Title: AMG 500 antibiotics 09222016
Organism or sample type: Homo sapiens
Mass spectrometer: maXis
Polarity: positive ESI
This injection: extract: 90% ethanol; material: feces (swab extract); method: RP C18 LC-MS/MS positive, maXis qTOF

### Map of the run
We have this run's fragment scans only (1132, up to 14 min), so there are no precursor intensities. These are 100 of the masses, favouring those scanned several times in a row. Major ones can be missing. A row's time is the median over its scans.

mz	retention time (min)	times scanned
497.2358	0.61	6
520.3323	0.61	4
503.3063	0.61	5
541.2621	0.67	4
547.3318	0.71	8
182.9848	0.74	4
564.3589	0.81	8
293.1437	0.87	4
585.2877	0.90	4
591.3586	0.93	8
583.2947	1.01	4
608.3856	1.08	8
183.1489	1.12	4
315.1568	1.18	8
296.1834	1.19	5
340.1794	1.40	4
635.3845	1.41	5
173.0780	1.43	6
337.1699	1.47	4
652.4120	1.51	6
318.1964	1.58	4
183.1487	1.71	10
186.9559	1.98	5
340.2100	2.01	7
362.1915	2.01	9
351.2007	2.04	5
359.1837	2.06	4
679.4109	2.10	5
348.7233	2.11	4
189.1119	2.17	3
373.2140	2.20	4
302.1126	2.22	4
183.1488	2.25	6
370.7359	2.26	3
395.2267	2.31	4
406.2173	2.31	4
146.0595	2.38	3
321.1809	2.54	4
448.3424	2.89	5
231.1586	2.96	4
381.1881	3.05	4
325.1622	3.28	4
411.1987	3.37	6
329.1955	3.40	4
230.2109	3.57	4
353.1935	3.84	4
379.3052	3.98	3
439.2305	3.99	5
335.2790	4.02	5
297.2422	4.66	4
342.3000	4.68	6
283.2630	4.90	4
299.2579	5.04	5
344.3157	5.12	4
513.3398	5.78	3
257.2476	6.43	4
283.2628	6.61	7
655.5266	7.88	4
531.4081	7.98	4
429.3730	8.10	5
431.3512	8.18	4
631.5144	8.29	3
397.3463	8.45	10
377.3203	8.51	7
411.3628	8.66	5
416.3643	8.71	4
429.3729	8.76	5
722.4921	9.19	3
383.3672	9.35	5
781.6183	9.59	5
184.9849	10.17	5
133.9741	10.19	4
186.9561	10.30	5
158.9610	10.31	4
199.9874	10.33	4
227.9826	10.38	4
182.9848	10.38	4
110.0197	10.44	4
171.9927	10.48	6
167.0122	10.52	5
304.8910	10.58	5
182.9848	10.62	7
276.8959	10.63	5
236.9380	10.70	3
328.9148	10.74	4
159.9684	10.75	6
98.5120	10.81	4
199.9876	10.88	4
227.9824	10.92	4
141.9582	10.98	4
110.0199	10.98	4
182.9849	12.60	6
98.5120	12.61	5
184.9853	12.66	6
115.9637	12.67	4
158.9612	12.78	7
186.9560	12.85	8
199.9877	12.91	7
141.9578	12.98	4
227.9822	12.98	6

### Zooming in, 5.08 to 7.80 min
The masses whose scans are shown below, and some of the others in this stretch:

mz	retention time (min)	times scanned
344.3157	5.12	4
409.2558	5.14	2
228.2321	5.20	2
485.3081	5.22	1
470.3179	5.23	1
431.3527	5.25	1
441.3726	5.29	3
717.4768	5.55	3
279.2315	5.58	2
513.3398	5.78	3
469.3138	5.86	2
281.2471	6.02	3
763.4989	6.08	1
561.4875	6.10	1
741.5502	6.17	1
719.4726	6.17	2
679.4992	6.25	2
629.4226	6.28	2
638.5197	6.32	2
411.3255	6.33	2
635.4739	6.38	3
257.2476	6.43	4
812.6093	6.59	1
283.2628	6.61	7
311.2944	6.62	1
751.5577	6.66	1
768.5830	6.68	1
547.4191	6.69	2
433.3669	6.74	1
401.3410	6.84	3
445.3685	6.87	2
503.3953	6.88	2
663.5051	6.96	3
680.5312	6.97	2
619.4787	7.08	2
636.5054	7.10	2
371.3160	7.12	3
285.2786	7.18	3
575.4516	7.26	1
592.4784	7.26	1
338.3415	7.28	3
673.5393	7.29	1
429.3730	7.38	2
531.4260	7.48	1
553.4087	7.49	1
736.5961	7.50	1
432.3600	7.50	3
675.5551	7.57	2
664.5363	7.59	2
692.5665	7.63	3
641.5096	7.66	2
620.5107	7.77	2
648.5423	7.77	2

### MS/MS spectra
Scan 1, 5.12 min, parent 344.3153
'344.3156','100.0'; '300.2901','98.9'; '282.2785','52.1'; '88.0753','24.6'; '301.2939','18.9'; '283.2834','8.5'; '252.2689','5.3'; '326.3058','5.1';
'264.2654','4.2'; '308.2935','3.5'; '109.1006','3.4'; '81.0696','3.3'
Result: Likely formula C20H41NO3 ([M+H]+, ion C20H42NO3+).
Ranked candidates for C20H41NO3 [M+H]+:
4-(hydroxymethyl)-2-methyl-6-tetradecyl-1,3-oxazinan-5-ol, CCCCCCCCCCCCCCC1OC(C)NC(CO)C1O 0.10
none of these 0.90
Peaks:
88.0753: C4H10NO+
252.2689: C17H34N+ (C3H8O3 lost)
282.2785: C18H36NO+ (C2H6O2 lost)
300.2901: C18H38NO2+ (C2H4O lost)
326.3058: C20H40NO2+ (H2O lost)
344.3156: precursor

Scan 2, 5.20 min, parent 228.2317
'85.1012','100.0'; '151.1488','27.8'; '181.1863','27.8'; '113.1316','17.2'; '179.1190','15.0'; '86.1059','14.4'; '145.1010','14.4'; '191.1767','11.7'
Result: Ion formula C14H30NO+; adduct and structure open.
Peaks:
85.1012: C6H13+
113.1316: C8H17+

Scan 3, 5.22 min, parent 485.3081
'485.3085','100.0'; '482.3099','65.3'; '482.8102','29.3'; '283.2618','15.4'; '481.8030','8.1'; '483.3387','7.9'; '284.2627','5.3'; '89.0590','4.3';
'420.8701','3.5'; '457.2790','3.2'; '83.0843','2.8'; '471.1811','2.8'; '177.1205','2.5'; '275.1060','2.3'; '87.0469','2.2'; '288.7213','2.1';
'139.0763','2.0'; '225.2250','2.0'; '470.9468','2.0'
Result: Ion formula probably C24H46NaO8+. This scan alone may not settle the call.

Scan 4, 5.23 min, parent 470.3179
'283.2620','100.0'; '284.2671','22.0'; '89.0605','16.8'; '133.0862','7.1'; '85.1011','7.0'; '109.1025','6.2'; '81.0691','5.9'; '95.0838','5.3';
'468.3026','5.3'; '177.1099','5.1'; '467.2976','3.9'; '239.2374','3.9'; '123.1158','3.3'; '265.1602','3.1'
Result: Fragments with one fitting formula: 133.0862 C6H13O3+, 85.1011 C6H13+, 81.0691 C6H9+.

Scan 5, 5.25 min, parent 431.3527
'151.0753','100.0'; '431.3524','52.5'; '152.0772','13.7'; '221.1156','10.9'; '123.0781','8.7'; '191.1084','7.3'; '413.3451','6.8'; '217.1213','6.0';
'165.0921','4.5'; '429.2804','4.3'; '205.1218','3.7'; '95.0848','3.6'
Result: Candidate ion formulas, none certain: C28H47O3+ 0.89. The first would be C28H46O3 as [M+H]+. Assuming C28H47O3+: fragment formulas: 221.1156 C13H17O3+, 217.1213 C14H17O2+, 151.0753 C9H11O2+.

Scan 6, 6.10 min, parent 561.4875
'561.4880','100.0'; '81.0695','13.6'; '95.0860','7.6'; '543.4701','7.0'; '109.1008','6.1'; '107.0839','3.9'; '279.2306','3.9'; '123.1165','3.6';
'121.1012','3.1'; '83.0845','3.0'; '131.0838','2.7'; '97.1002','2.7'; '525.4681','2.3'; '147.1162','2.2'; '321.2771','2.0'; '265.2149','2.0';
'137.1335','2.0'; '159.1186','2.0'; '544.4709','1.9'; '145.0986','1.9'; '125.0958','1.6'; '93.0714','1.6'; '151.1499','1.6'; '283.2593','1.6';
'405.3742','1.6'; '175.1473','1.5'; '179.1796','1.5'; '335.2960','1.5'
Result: Ion formula C36H65O4+; adduct and structure open. Likely class: Fatty Acyls.
Peaks:
81.0695: C6H9+
83.0845: C6H11+
95.0860: C7H11+
97.1002: C7H13+
109.1008: C8H13+
121.1012: C9H13+
123.1165: C9H15+
125.0958: C8H13O+
147.1162: C11H15+
175.1473: C13H19+
179.1796: C13H23+
265.2149: C17H29O2+
279.2306: C18H31O2+
321.2771: C21H37O2+
561.4880: precursor

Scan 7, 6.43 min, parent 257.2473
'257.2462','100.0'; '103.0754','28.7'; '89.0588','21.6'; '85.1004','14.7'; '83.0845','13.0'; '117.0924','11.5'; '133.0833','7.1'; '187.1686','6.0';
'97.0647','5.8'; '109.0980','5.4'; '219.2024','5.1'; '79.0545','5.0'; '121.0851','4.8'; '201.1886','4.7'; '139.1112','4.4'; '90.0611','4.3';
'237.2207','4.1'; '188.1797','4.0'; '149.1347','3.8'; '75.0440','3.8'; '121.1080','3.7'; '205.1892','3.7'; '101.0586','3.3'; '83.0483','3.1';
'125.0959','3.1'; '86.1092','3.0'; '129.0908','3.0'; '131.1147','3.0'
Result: Ion formula C16H33O2+; adduct and structure open. Likely class: Fatty Acyls.
Ranked candidates for C16H32O2 [M+H]+:
Methyl pentadecanoate, CCCCCCCCCCCCCCC(=O)OC 0.25
Ethyl myristate, CCCCCCCCCCCCCC(=O)OCC 0.06
none of these 0.69
Peaks:
75.0440: C3H7O2+
79.0545: C6H7+
83.0483: C5H7O+
83.0845: C6H11+
85.1004: C6H13+
97.0647: C6H9O+
101.0586: C5H9O2+
103.0754: C5H11O2+
125.0959: C8H13O+
129.0908: C7H13O2+
139.1112: C9H15O+
187.1686: C11H23O2+ (C5H10 lost)
257.2462: precursor

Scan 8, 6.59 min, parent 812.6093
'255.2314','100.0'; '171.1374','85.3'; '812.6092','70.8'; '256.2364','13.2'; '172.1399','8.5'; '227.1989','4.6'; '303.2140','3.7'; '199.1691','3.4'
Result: Likely formula C42H82O13 ([M+NH4]+, ion C42H86NO13+).
Ranked candidates for C42H82O13 [M+NH4]+:
CCCCCCCCCCCC(=O)OCCOCCOCCOCCOCCOCCOCCOCCOCCOCCOC(=O)CCCCCCCCC 0.32
CCCCCCCCCCCCCC(=O)OCCOCCOCCOCCOCCOCCOCCOCCOCCOCCOC(=O)CCCCCCC (in silico) 0.09
none of these 0.59
Peaks:
171.1374: C10H19O2+
227.1989: C14H27O2+
255.2314: C16H31O2+
812.6092: precursor

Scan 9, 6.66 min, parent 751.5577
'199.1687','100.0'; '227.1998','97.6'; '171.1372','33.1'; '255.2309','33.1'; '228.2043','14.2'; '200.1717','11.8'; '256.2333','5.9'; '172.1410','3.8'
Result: Ion formula probably C40H79O12+. This ion alone may not settle the call.
Peaks:
171.1372: C10H19O2+
199.1687: C12H23O2+
227.1998: C14H27O2+
255.2309: C16H31O2+

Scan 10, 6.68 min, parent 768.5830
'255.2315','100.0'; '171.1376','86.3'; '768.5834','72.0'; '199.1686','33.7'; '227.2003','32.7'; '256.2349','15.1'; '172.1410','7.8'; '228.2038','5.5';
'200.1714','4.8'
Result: Likely formula C40H78O12 ([M+NH4]+, ion C40H82NO12+).
Ranked candidates for C40H78O12 [M+NH4]+:
CCCCCCCCCCCCCC(=O)OCCOCCOCCOCCOCCOCCOCCOCCOCCOC(=O)CCCCCCC (in silico) 0.22
none of these 0.78
Peaks:
171.1376: C10H19O2+
199.1686: C12H23O2+
227.2003: C14H27O2+
255.2315: C16H31O2+
768.5834: precursor

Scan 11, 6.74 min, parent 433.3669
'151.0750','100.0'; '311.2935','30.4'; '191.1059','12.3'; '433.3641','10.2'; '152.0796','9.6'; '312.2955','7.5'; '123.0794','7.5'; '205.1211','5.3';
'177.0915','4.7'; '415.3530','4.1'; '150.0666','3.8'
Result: Likely formula C28H48O3 ([M+H]+, ion C28H49O3+). Likely class: Prenol lipids.
Peaks:
123.0794: C8H11O+
151.0750: C9H11O2+
191.1059: C12H15O2+
205.1211: C13H17O2+
311.2935: C20H39O2+
433.3641: precursor

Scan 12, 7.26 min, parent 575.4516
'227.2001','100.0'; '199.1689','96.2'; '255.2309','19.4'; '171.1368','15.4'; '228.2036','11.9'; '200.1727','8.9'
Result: Likely CCCCCCCCCCCC(=O)OCCOCCOCCOCCOCCOC(=O)CCCCCCCCC or a close isomer (C32H62O8, [M+H]+). Likely class: Glycerolipids.
Peaks:
171.1368: C10H19O2+
199.1689: C12H23O2+
227.2001: C14H27O2+
255.2309: C16H31O2+

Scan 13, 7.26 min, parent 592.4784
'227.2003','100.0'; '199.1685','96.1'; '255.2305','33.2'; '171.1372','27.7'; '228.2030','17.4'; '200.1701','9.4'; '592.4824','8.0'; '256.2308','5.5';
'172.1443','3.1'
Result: Comes out with scan 12, and the two masses fit one molecule, C32H62O8, as [M+H]+ there and [M+NH4]+ here. So this ion is probably C32H66NO8+.
Ranked candidates for C32H62O8 [M+NH4]+:
CCCCCCCCCCCCCC(=O)OCCOCCOCCOCCOCCOC(=O)CCCCCCC (in silico) 0.16
CCCCCCCCCCCC(=O)OCCOCCOCCOCCOCCOC(=O)CCCCCCCCC 0.03
none of these 0.81
Peaks:
171.1372: C10H19O2+
199.1685: C12H23O2+
227.2003: C14H27O2+
255.2305: C16H31O2+
592.4824: precursor

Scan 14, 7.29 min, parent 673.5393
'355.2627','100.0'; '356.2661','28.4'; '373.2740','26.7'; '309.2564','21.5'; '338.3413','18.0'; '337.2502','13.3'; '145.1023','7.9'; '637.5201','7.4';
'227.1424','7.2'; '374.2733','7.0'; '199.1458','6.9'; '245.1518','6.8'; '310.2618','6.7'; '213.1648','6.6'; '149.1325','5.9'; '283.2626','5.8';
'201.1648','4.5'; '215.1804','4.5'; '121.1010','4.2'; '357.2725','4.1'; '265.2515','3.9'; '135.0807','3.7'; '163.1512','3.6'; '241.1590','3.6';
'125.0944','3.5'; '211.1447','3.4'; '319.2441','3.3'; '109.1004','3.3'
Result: Likely formula C42H72O6 ([M+H]+, ion C42H73O6+). Likely class: Steroids and steroid derivatives.
Ranked candidates for C42H72O6 [M+H]+:
CCCCCCC(O)CCCCCCCCCCC(=O)OC1CCC2(C)C(CCC3C2CC(=O)C2(C)C(C(C)CCC(=O)O)CCC32)C1 (in silico) 0.09
CCCCCCCCC=CCCCCCCCC(=O)OC1CCC2(C)C(C1)CC(O)C1C2CC(O)C2(C)C(C(C)CCC(=O)O)CCC12 0.07
none of these 0.84
Peaks:
121.1010: C9H13+
149.1325: C11H17+
227.1424: C16H19O+
245.1518: C16H21O2+
283.2626: C18H35O2+
309.2564: C23H33+
337.2502: C24H33O+
355.2627: C24H35O2+
373.2740: C24H37O3+
637.5201: C42H69O4+ (2 H2O lost)

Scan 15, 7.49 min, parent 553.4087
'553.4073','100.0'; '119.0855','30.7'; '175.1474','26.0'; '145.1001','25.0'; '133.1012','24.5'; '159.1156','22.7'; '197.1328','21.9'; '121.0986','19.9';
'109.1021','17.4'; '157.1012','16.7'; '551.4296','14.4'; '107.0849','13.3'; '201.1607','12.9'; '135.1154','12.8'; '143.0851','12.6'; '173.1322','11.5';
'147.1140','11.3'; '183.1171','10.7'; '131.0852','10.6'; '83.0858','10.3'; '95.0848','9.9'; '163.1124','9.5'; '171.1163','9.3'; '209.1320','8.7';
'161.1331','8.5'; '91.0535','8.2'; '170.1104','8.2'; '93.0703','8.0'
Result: Fragments with one fitting formula: 173.1322 C13H17+, 171.1163 C13H15+, 157.1012 C12H13+, 145.1001 C11H13+, 143.0851 C11H11+, 133.1012 C10H13+, 131.0852 C10H11+, 119.0855 C9H11+, 107.0849 C8H11+, 95.0848 C7H11+, 93.0703 C7H9+, 91.0535 C7H7+, 83.0858 C6H11+.

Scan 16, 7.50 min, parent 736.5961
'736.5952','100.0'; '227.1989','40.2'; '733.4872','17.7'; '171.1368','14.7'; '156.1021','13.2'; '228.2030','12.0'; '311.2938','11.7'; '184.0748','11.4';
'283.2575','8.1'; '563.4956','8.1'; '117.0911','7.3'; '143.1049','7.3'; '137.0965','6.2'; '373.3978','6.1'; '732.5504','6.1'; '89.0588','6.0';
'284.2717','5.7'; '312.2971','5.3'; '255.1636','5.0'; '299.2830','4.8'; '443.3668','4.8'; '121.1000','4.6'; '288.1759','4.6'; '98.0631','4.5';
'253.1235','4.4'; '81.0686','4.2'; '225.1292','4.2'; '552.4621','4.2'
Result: Fragments with one fitting formula: 156.1021 C8H14NO2+, 117.0911 C6H13O2+, 89.0588 C4H9O2+.

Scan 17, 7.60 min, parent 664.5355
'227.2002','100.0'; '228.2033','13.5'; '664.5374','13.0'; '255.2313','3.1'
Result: Likely formula C36H70O9 ([M+NH4]+, ion C36H74NO9+).
Peaks:
227.2002: C14H27O2+
664.5374: precursor

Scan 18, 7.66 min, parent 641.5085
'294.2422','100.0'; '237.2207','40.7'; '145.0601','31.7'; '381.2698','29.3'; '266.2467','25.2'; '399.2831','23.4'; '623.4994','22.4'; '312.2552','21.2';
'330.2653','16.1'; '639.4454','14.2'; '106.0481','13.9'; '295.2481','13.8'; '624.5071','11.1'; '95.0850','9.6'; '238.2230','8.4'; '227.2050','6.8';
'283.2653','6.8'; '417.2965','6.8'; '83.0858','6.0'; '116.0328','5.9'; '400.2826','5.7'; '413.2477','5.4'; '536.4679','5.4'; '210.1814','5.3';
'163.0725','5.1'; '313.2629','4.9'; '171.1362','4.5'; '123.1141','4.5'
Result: Likely formula C36H68N2O7 ([M+H]+, ion C36H69N2O7+). Likely class: Carboxylic acids and derivatives.
Ranked candidates for C36H68N2O7 [M+H]+:
Topostin D (D640), CCCCCCCCCCCCCC(CC(=O)NCC(=O)NC(CO)C(=O)O)OC(=O)CCCCCCCCCCCC(C)C 0.14
CC(C)CCCCCCCCCCCC(=O)OC(CCCCCCCCCCC(C)C)CC(=O)NCC(=O)NC(CO)C(=O)O 0.14
NAGlySer 15:0/16:0, CCCCCCCCCCCCCCC(=O)OC(CCCCCCCC)CCCCCCC(=O)NCC(=O)NC(CO)C(=O)O 0.04
none of these 0.68
Peaks:
83.0858: C6H11+
95.0850: C7H11+
145.0601: C5H9N2O3+
237.2207: C16H29O+
266.2467: C17H32NO+
294.2422: C18H32NO2+
312.2552: C21H32N2+•
313.2629: C21H33N2+
330.2653: C21H34N2O+•
399.2831: C21H39N2O5+
417.2965: C21H41N2O6+
536.4679: C33H62NO4+
623.4994: C36H67N2O6+ (H2O lost)
624.5071: C36H68N2O6+•

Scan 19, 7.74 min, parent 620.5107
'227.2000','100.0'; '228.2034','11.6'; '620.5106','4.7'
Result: Tentatively CCCCCCCCCCCC(=O)OCCOCCOCCOCCOCCOC(=O)CCCCCCCCCCC or a related isomer (C34H66O8, [M+NH4]+). Likely class: Fatty Acyls.
Peaks:
227.2000: C14H27O2+
620.5106: precursor

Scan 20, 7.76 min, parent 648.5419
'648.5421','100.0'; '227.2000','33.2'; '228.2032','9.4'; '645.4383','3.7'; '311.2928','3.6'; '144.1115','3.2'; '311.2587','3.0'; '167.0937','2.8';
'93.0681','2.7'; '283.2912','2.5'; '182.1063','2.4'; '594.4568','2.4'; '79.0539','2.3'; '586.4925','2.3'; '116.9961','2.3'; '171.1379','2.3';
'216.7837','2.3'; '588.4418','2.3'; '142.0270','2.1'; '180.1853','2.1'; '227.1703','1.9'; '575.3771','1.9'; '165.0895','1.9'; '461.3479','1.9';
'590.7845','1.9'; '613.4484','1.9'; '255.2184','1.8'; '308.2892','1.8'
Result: Fragments with one fitting formula: 171.1379 C10H19O2+, 79.0539 C6H7+.

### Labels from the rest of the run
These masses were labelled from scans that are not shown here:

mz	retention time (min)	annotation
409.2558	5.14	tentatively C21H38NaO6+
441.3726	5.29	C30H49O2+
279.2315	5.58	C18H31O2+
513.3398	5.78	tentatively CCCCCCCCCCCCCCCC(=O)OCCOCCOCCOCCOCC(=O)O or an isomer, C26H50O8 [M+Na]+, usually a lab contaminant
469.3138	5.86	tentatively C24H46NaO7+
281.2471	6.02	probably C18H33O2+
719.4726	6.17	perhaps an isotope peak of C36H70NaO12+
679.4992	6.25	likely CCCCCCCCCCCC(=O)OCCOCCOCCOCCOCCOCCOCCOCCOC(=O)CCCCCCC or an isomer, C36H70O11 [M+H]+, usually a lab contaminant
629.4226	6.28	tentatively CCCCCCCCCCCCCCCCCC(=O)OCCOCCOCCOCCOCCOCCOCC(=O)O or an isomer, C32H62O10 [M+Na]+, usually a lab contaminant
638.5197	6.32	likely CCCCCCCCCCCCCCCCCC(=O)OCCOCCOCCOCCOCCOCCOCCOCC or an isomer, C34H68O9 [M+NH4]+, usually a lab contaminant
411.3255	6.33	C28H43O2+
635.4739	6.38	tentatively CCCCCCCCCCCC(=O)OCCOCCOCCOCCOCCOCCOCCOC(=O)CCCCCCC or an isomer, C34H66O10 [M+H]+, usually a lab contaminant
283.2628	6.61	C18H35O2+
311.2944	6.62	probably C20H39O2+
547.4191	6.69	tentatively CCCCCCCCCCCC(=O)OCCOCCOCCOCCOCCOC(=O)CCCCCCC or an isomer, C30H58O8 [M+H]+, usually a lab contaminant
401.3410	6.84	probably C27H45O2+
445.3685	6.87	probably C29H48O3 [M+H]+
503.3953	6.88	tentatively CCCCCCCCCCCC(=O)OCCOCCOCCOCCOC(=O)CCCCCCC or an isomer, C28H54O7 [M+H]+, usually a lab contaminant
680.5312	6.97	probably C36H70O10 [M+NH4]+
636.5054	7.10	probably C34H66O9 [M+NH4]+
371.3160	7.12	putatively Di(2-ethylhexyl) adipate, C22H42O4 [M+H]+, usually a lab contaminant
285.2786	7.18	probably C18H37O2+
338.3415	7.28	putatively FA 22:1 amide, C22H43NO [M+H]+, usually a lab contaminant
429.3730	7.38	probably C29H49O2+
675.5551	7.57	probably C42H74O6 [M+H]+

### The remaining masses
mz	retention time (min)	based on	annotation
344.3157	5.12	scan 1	probably C20H41NO3 [M+H]+
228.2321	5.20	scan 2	C14H30NO+
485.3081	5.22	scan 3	tentatively C24H46NaO8+
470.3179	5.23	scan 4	unknown
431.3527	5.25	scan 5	unknown
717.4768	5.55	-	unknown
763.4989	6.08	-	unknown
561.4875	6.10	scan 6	C36H65O4+
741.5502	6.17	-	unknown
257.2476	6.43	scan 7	C16H33O2+
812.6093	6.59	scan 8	probably C42H82O13 [M+NH4]+
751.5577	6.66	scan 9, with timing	probably [M+H]+ of the molecule that gives 768.5830 (C40H78O12)
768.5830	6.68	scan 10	probably C40H78O12 [M+NH4]+
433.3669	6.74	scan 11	probably C28H48O3 [M+H]+
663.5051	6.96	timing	probably [M+H]+ of the molecule that gives 680.5312 (C36H70O10)
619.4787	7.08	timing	probably [M+H]+ of the molecule that gives 636.5054 (C34H66O9)
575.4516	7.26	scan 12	likely CCCCCCCCCCCC(=O)OCCOCCOCCOCCOCCOC(=O)CCCCCCCCC or an isomer, C32H62O8 [M+H]+, usually a lab contaminant
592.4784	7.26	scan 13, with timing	probably [M+NH4]+ of the molecule that gives 575.4516 (C32H62O8), usually a lab contaminant
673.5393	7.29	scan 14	probably C42H72O6 [M+H]+
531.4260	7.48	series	probably an ethoxylated polymer, one of a series 44.026 Da apart in neutral mass
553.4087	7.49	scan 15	unknown
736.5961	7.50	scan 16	unknown
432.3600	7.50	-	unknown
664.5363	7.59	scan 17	probably C36H70O9 [M+NH4]+
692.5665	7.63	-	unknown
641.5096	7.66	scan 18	probably C36H68N2O7 [M+H]+
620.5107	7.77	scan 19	tentatively CCCCCCCCCCCC(=O)OCCOCCOCCOCCOCCOC(=O)CCCCCCCCCCC or an isomer, C34H66O8 [M+NH4]+, usually a lab contaminant
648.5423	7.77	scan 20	unknown

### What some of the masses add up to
- At 6.68 min, 2 masses probably come from one molecule, C40H78O12: 768.5830 [M+NH4]+ and 751.5577 [M+H]+.
- At 6.97 min, 2 masses probably come from one molecule, C36H70O10: 680.5312 [M+NH4]+ and 663.5051 [M+H]+.
- At 7.10 min, 2 masses probably come from one molecule, C34H66O9: 636.5054 [M+NH4]+ and 619.4787 [M+H]+.
- At 7.26 min, 2 masses probably come from one molecule, likely CCCCCCCCCCCC(=O)OCCOCCOCCOCCOCCOC(=O)CCCCCCCCC or an isomer (C32H62O8), usually a lab contaminant: 575.4516 [M+H]+ and 592.4784 [M+NH4]+.